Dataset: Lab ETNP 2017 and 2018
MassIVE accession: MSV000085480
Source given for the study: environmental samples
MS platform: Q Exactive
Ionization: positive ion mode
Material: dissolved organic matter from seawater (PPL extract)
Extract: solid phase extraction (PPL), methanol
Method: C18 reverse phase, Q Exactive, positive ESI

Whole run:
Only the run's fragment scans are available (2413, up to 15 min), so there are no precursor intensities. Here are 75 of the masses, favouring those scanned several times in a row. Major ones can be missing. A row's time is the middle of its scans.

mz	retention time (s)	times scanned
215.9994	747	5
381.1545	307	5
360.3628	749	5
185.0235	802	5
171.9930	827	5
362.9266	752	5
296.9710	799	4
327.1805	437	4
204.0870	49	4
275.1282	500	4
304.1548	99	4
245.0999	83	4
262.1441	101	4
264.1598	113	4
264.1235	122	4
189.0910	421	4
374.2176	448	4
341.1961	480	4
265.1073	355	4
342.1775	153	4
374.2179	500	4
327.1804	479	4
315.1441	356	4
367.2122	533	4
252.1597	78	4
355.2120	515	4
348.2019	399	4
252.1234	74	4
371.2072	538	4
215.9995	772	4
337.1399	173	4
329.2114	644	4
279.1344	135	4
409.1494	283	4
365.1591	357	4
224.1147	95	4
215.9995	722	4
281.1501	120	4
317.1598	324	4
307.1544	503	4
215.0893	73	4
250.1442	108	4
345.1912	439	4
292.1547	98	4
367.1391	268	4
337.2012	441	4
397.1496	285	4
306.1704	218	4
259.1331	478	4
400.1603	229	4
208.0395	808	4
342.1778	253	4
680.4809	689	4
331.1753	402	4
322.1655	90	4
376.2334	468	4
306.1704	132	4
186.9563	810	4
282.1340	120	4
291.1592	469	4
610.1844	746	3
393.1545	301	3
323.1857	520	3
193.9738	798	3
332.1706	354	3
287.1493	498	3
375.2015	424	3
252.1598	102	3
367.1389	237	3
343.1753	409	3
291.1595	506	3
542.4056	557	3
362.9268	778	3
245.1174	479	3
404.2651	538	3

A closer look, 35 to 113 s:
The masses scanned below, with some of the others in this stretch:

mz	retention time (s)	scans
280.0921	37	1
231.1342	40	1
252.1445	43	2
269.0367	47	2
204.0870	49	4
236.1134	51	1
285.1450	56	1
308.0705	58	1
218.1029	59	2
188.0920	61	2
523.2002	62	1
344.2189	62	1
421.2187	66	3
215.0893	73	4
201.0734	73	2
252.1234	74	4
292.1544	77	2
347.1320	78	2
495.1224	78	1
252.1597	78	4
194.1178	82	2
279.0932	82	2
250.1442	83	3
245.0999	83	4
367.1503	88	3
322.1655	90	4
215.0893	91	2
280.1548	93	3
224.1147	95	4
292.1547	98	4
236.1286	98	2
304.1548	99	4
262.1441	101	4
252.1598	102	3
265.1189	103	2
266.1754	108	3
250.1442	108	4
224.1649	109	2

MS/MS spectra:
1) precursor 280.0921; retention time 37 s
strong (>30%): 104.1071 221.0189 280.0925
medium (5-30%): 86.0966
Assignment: Best structure, with high confidence: Glycero-3-phosphocholine, C[N+](C)(C)CCOP(=O)([O-])OCC(O)CO (C8H20NO6P, [M+Na]+). (p = 0.98).
Structure candidates for C8H20NO6P [M+Na]+, most likely first: Glycero-3-phosphocholine, C[N+](C)(C)CCOP(=O)([O-])OCC(O)CO: 0.98; something else: 0.02
Annotated peaks: 280.0925 = C8H20NNaO6P+ (precursor); 221.0189 = C5H11NaO6P+ loss of C3H9N; 104.1071 = C5H14NO+ choline; 86.0966 = C5H12N+ loss of C3H8NaO6P

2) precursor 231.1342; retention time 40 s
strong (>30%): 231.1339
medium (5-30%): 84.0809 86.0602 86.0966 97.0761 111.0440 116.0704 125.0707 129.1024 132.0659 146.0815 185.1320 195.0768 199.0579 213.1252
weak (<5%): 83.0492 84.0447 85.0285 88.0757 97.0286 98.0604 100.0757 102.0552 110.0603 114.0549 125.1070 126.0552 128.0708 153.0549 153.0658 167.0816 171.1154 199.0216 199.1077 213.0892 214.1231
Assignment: Ion formula C10H19N2O4+; adduct and structure open. (p = 0.96).
Annotated peaks: 231.1339 = C10H19N2O4+ (precursor); 199.1077 = C9H15N2O3+ loss of CH4O; 167.0816 = C8H11N2O2+; 153.0658 = C7H9N2O2+; 153.0549 = C8H9O3+; 146.0815 = C6H12NO3+ loss of C4H7NO; 132.0659 = C5H10NO3+ loss of C5H9NO; 129.1024 = C6H13N2O+ loss of C4H6O3; 128.0708 = C6H10NO2+ loss of C4H9NO2; 126.0552 = C6H8NO2+ loss of C4H11NO2; 125.1070 = C7H13N2+ loss of C3H6O4; 125.0707 = C6H9N2O+ loss of C4H10O3; 116.0704 = C5H10NO2+ loss of C5H9NO2; 114.0549 = C5H8NO2+ loss of C5H11NO2; 111.0440 = C6H7O2+ loss of C4H12N2O2; 110.0603 = C6H8NO+ loss of C4H11NO3; 102.0552 = C4H8NO2+ loss of C6H11NO2; 100.0757 = C5H10NO+ loss of C5H9NO3; 98.0604 = C5H8NO+ loss of C5H11NO3; 97.0761 = C5H9N2+ loss of C5H10O4; 97.0286 = C5H5O2+ loss of C5H14N2O2; 88.0757 = C4H10NO+ loss of C6H9NO3; 86.0966 = C5H12N+ loss of C5H7NO4; 86.0602 = C4H8NO+ loss of C6H11NO3; 85.0285 = C4H5O2+ loss of C6H14N2O2; 84.0809 = C5H10N+ loss of C5H9NO4; 84.0447 = C4H6NO+ loss of C6H13NO3; 83.0492 = C5H7O+ loss of C5H12N2O3

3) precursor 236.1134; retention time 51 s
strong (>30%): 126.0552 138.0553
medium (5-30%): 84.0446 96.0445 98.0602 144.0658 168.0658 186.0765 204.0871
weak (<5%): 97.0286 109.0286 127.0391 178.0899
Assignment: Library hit: Methyl 2-acetamido-2-deoxy-beta-D-glucopyranoside; C9H17NO6; [M+H]+; COC1OC(CO)C(O)C(O)C1NC(C)=O. Isomers are not excluded.
Annotated peaks: 204.0871 = C8H14NO5+ HexNAc oxonium; 186.0765 = C8H12NO4+; 168.0658 = C8H10NO3+; 144.0658 = C6H10NO3+ loss of C3H8O3; 138.0553 = C7H8NO2+; 126.0552 = C6H8NO2+; 96.0445 = C5H6NO+; 84.0446 = C4H6NO+ loss of C5H12O5

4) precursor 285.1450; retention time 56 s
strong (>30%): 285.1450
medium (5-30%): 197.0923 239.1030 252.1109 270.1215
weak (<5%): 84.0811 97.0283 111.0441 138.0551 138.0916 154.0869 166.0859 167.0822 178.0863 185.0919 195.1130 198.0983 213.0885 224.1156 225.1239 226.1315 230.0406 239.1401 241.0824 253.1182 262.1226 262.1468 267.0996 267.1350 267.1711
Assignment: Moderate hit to Palythene, CC=CNC1=C(OC)C(=NCC(=O)O)CC(O)(CO)C1; C13H20N2O5 as [M+H]+. The formula is firmer than the structure. Could also be CCC=NC1=C(OC)C(=NCC(=O)O)CC(O)(CO)C1.
Annotated peaks: 285.1450 = C13H21N2O5+ (precursor); 270.1215 = C12H18N2O5+•; 267.1350 = C13H19N2O4+ loss of H2O; 241.0824 = C10H13N2O5+ loss of C3H8; 239.1030 = C11H15N2O4+ loss of C2H6O; 226.1315 = C11H18N2O3+•; 224.1156 = C11H16N2O3+•; 197.0923 = C9H13N2O3+ loss of C4H8O2; 195.1130 = C10H15N2O2+ loss of C3H6O3; 178.0863 = C10H12NO2+ loss of C3H9NO3; 138.0551 = C7H8NO2+ loss of C6H13NO3

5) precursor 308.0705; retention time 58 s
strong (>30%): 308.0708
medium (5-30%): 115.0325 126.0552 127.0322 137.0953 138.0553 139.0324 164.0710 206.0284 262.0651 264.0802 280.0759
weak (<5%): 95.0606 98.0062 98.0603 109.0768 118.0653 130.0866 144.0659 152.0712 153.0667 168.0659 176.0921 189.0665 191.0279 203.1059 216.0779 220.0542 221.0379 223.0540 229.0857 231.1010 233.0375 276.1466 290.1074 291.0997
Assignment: Likely formula C13H13N3O4S ([M+H]+, ion C13H14N3O4S+). (p = 0.78).
Annotated peaks: 308.0708 = C13H14N3O4S+ (precursor); 280.0759 = C12H14N3O3S+ loss of CO; 264.0802 = C12H14N3O2S+ loss of CO2; 262.0651 = C12H12N3O2S+ loss of CH2O2; 233.0375 = C11H9N2O2S+ loss of C2H5NO2; 231.1010 = C12H13N3O2+•; 229.0857 = C12H11N3O2+•; 223.0540 = C10H11N2O2S+ loss of C3H3NO2; 221.0379 = C10H9N2O2S+ loss of C3H5NO2; 220.0542 = C10H10N3OS+ loss of C3H4O3; 216.0779 = C11H10N3O2+ loss of C2H4O2S; 203.1059 = C11H13N3O+•; 191.0279 = C9H7N2OS+ loss of C4H7NO3; 189.0665 = C10H9N2O2+ loss of C3H5NO2S; 168.0659 = C8H10NO3+ loss of C5H4N2OS; 164.0710 = C9H10NO2+ loss of C4H4N2O2S; 153.0667 = C7H9N2O2+ loss of C6H5NO2S; 152.0712 = C8H10NO2+ loss of C5H4N2O2S; 144.0659 = C6H10NO3+ loss of C7H4N2OS; 139.0324 = C6H7N2S+ loss of C7H7NO4; 138.0553 = C7H8NO2+ loss of C6H6N2O2S; 127.0322 = C5H7N2S+ loss of C8H7NO4; 126.0552 = C6H8NO2+ loss of C7H6N2O2S; 118.0653 = C8H8N+ loss of C5H6N2O4S; 115.0325 = C4H7N2S+ loss of C9H7NO4; 109.0768 = C6H9N2+ loss of C7H5NO4S; 98.0603 = C5H8NO+; 98.0062 = C4H4NS+; 95.0606 = C5H7N2+

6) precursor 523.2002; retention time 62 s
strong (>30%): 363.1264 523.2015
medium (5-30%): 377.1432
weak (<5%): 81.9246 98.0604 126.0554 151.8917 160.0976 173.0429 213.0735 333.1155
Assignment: Ion formula probably C20H36NaO14+. (p = 0.68).
Structure candidates for C20H36O14 [M+Na]+, most likely first: Galactoarabinan, COC1C(O)COC(OCC2OC(OC3C(O)C(C)OC(CO)C3O)C(O)C(OC)C2O)C1O: 0.46; something else: 0.54
Annotated peaks: 523.2015 = C20H36NaO14+ (precursor); 377.1432 = C14H26NaO10+ loss of C6H10O4; 363.1264 = C13H24NaO10+ loss of C7H12O4; 333.1155 = C12H22NaO9+ loss of C8H14O5; 213.0735 = C8H14NaO5+; 173.0429 = C5H10NaO5+

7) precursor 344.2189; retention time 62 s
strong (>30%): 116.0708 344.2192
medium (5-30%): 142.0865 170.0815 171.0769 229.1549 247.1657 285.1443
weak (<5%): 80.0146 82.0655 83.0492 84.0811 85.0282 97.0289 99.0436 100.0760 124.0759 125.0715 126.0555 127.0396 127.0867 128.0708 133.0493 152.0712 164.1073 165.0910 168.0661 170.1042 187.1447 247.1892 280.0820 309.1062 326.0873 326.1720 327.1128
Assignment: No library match. Formula: undetermined. Mass differences fit C3H9N to 285.1443. Low-mass fragments fit 171.0769 C7H11N2O3+, 170.1042 C6H12N5O+, 170.0815 C8H12NO3+, 152.0712 C8H10NO2+, 142.0865 C7H12NO2+, 128.0708 C6H10NO2+, 125.0715 C6H9N2O+, 124.0759 C7H10NO+, 116.0708 C5H10NO2+, 100.0760 C5H10NO+, 82.0655 C5H8N+.

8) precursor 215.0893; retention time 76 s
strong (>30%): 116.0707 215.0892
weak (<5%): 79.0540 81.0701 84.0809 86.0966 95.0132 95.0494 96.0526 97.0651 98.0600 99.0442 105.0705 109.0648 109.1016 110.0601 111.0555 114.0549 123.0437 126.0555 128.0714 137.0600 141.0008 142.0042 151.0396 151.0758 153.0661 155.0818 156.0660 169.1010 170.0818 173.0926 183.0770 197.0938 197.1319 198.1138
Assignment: Ion formula probably C8H16NaO5+. This scan alone may not settle the call.

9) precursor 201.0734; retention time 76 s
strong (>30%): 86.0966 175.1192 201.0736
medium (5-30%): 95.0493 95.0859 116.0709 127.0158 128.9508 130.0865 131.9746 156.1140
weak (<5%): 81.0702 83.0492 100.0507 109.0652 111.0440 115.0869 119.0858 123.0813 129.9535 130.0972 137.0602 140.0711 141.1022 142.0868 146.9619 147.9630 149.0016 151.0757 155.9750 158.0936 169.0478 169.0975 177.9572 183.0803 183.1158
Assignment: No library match. Formula: undetermined.

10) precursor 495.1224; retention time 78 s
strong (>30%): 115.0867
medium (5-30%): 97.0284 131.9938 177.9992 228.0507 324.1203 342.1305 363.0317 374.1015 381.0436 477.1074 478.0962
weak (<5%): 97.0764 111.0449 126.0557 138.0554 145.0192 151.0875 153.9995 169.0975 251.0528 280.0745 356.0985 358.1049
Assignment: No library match. Formula candidates: C17H27N4O9S2+, score 0.71. Assuming C17H27N4O9S2+: fragments: 478.0962 C17H24N3O9S2+, 381.0436 C12H17N2O8S2+, 374.1015 C14H20N3O7S+, 363.0317 C12H15N2O7S2+, 169.0975 C8H13N2O2+, 153.9995 C3H8NO2S2+, 115.0867 C5H11N2O+, 97.0284 C5H5O2+.

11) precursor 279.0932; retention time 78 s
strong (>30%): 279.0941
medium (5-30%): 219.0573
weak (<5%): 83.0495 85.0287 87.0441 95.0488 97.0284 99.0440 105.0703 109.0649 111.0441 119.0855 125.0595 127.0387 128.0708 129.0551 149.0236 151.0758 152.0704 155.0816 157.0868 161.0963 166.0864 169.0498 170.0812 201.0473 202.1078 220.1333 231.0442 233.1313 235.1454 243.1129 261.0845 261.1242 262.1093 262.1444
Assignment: Ion formula probably C18H16OP+.

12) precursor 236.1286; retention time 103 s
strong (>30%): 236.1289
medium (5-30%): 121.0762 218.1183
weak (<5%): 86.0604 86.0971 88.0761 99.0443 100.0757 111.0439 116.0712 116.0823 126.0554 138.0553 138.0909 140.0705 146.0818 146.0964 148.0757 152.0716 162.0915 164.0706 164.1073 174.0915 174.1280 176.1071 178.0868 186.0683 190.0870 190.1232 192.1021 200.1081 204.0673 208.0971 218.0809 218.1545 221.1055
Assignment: Ion formula C13H18NO3+; adduct and structure open. (p = 0.99).
Annotated peaks: 236.1289 = C13H18NO3+ (precursor); 218.1183 = C13H16NO2+ loss of H2O; 208.0971 = C11H14NO3+ loss of C2H4; 200.1081 = C13H14NO+ loss of 2 H2O; 192.1021 = C11H14NO2+ loss of C2H4O; 190.1232 = C12H16NO+ loss of CH2O2; 190.0870 = C11H12NO2+ loss of C2H6O; 178.0868 = C10H12NO2+ loss of C3H6O; 176.1071 = C11H14NO+ loss of C2H4O2; 174.1280 = C12H16N+ loss of CH2O3; 174.0915 = C11H12NO+ loss of C2H6O2; 164.1073 = C10H14NO+ loss of C3H4O2; 164.0706 = C9H10NO2+ loss of C4H8O; 162.0915 = C10H12NO+ loss of C3H6O2; 152.0716 = C8H10NO2+ loss of C5H8O; 148.0757 = C9H10NO+ loss of C4H8O2; 146.0964 = C10H12N+ loss of C3H6O3; 146.0818 = C6H12NO3+ loss of C7H6; 140.0705 = C7H10NO2+ loss of C6H8O; 138.0909 = C8H12NO+ loss of C5H6O2; 138.0553 = C7H8NO2+ loss of C6H10O; 126.0554 = C6H8NO2+ loss of C7H10O; 116.0712 = C5H10NO2+ loss of C8H8O; 111.0439 = C6H7O2+ loss of C7H11NO; 100.0757 = C5H10NO+ loss of C8H8O2; 99.0443 = C5H7O2+ loss of C8H11NO; 88.0761 = C4H10NO+ loss of C9H8O2; 86.0971 = C5H12N+ loss of C8H6O3; 86.0604 = C4H8NO+ loss of C9H10O2

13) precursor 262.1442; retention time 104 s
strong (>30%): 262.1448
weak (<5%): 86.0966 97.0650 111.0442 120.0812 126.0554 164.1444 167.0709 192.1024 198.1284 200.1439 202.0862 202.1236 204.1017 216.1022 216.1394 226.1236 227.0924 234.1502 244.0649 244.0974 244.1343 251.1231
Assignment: Ion formula C15H20NO3+; adduct and structure open. (p = 0.99).
Structure candidates for C15H19NO3 [M+H]+, most likely first: O=C1C=C2C(CCN3C(=O)CC4CCCCC243)CO1: 0.29; CC1=C2CC34OC3(C)CC3NC34C(C)CC2OC1=O: 0.17; O=C1C=C2CCN3C(=O)CC4CCCCC43C2CO1: 0.06; something else: 0.48
Annotated peaks: 262.1448 = C15H20NO3+ (precursor); 244.1343 = C15H18NO2+ loss of H2O; 226.1236 = C15H16NO+ loss of 2 H2O; 216.1394 = C14H18NO+ loss of CH2O2; 216.1022 = C13H14NO2+ loss of C2H6O; 204.1017 = C12H14NO2+ loss of C3H6O; 202.1236 = C13H16NO+ loss of C2H4O2; 202.0862 = C12H12NO2+ loss of C3H8O; 200.1439 = C14H18N+ loss of CH2O3; 198.1284 = C14H16N+ loss of CH2O2 + H2O; 192.1024 = C11H14NO2+ loss of C4H6O; 167.0709 = C9H11O3+ loss of C6H9N; 164.1444 = C11H18N+ loss of C4H2O3; 126.0554 = C6H8NO2+ loss of C9H12O; 120.0812 = C8H10N+ loss of C7H10O3; 111.0442 = C6H7O2+ loss of C9H13NO; 97.0650 = C6H9O+ loss of C9H11NO2; 86.0966 = C5H12N+ loss of C10H8O3

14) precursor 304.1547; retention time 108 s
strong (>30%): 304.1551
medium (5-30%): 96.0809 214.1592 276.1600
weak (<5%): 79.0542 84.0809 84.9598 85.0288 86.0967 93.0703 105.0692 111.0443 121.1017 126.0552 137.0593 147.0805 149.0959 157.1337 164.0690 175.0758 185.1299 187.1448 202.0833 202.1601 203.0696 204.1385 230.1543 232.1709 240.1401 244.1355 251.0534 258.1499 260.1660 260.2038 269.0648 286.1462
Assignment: Ion formula C17H22NO4+; adduct and structure open. (p = 1.00).
Annotated peaks: 304.1551 = C17H22NO4+ (precursor); 276.1600 = C16H22NO3+ loss of CO; 258.1499 = C16H20NO2+ loss of CH2O2; 230.1543 = C15H20NO+ loss of C2H2O3; 214.1592 = C15H20N+ loss of C2H2O4; 204.1385 = C13H18NO+ loss of C4H4O3; 203.0696 = C12H11O3+ loss of C5H11NO; 202.1601 = C14H20N+ loss of C3H2O4; 175.0758 = C11H11O2+ loss of C6H11NO2; 149.0959 = C10H13O+ loss of C7H9NO3; 147.0805 = C10H11O+ loss of C7H11NO3; 137.0593 = C8H9O2+ loss of C9H13NO2; 126.0552 = C6H8NO2+ loss of C11H14O2; 121.1017 = C9H13+ loss of C8H9NO4; 111.0443 = C6H7O2+ loss of C11H15NO2; 105.0692 = C8H9+ loss of C9H13NO4; 96.0809 = C6H10N+; 93.0703 = C7H9+; 86.0967 = C5H12N+; 85.0288 = C4H5O2+; 84.0809 = C5H10N+; 79.0542 = C6H7+

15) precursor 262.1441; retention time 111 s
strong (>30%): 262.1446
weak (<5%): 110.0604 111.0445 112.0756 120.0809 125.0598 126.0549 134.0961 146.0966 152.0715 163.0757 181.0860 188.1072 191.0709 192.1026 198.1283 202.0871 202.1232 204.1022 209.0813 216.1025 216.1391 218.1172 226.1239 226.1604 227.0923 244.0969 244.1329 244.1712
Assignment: Likely formula C15H19NO3 ([M+H]+, ion C15H20NO3+). (p = 0.72).
Structure candidates for C15H19NO3 [M+H]+, most likely first: CC1=C2CC34OC3(C)CC3NC34C(C)CC2OC1=O: 0.31; O=C1CC2C(=CCN3C(=O)CC4CCCCC423)CO1: 0.20; O=C1C=C2CCN3C(=O)CC4CCCCC43C2CO1: 0.06; something else: 0.43
Annotated peaks: 262.1446 = C15H20NO3+ (precursor); 244.1329 = C15H18NO2+ loss of H2O; 226.1239 = C15H16NO+ loss of 2 H2O; 218.1172 = C13H16NO2+ loss of C2H4O; 216.1391 = C14H18NO+ loss of CH2O2; 216.1025 = C13H14NO2+ loss of C2H6O; 204.1022 = C12H14NO2+ loss of C3H6O; 202.1232 = C13H16NO+ loss of C2H4O2; 202.0871 = C12H12NO2+ loss of C3H8O; 198.1283 = C14H16N+ loss of CH2O2 + H2O; 192.1026 = C11H14NO2+ loss of C4H6O; 191.0709 = C11H11O3+ loss of C4H9N; 188.1072 = C12H14NO+ loss of C3H6O2; 181.0860 = C10H13O3+ loss of C5H7N; 163.0757 = C10H11O2+ loss of C5H9NO; 152.0715 = C8H10NO2+ loss of C7H10O; 146.0966 = C10H12N+ loss of C5H8O3; 134.0961 = C9H12N+ loss of C6H8O3; 126.0549 = C6H8NO2+ loss of C9H12O; 125.0598 = C7H9O2+ loss of C8H11NO; 120.0809 = C8H10N+ loss of C7H10O3; 112.0756 = C6H10NO+ loss of C9H10O2; 111.0445 = C6H7O2+ loss of C9H13NO; 110.0604 = C6H8NO+ loss of C9H12O2

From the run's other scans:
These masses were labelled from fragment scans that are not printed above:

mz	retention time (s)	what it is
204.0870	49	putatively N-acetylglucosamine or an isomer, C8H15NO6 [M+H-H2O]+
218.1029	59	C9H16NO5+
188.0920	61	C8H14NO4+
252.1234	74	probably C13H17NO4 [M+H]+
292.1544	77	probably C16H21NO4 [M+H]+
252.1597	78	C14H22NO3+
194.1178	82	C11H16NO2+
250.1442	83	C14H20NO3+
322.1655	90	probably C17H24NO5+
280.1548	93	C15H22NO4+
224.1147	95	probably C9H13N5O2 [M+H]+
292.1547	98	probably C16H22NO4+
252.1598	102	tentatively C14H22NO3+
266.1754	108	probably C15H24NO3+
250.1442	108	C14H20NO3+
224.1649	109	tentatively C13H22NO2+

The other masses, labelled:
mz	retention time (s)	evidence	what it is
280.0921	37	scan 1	Glycero-3-phosphocholine, C8H20NO6P [M+Na]+
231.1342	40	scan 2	C10H19N2O4+
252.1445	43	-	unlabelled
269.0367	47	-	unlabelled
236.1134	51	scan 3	putatively Methyl 2-acetamido-2-deoxy-beta-D-glucopyranoside, C9H17NO6 [M+H]+
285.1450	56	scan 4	tentatively Palythene or an isomer, C13H20N2O5 [M+H]+
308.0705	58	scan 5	probably C13H13N3O4S [M+H]+
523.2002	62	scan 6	tentatively C20H36NaO14+
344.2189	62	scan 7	unlabelled
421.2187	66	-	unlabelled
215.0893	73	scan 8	tentatively C8H16NaO5+
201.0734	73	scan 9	unlabelled
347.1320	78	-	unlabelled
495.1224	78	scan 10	unlabelled
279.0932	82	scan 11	tentatively C18H16OP+
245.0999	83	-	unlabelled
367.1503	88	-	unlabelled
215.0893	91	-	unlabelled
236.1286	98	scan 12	C13H18NO3+
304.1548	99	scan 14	C17H22NO4+
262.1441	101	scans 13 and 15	probably C15H19NO3 [M+H]+
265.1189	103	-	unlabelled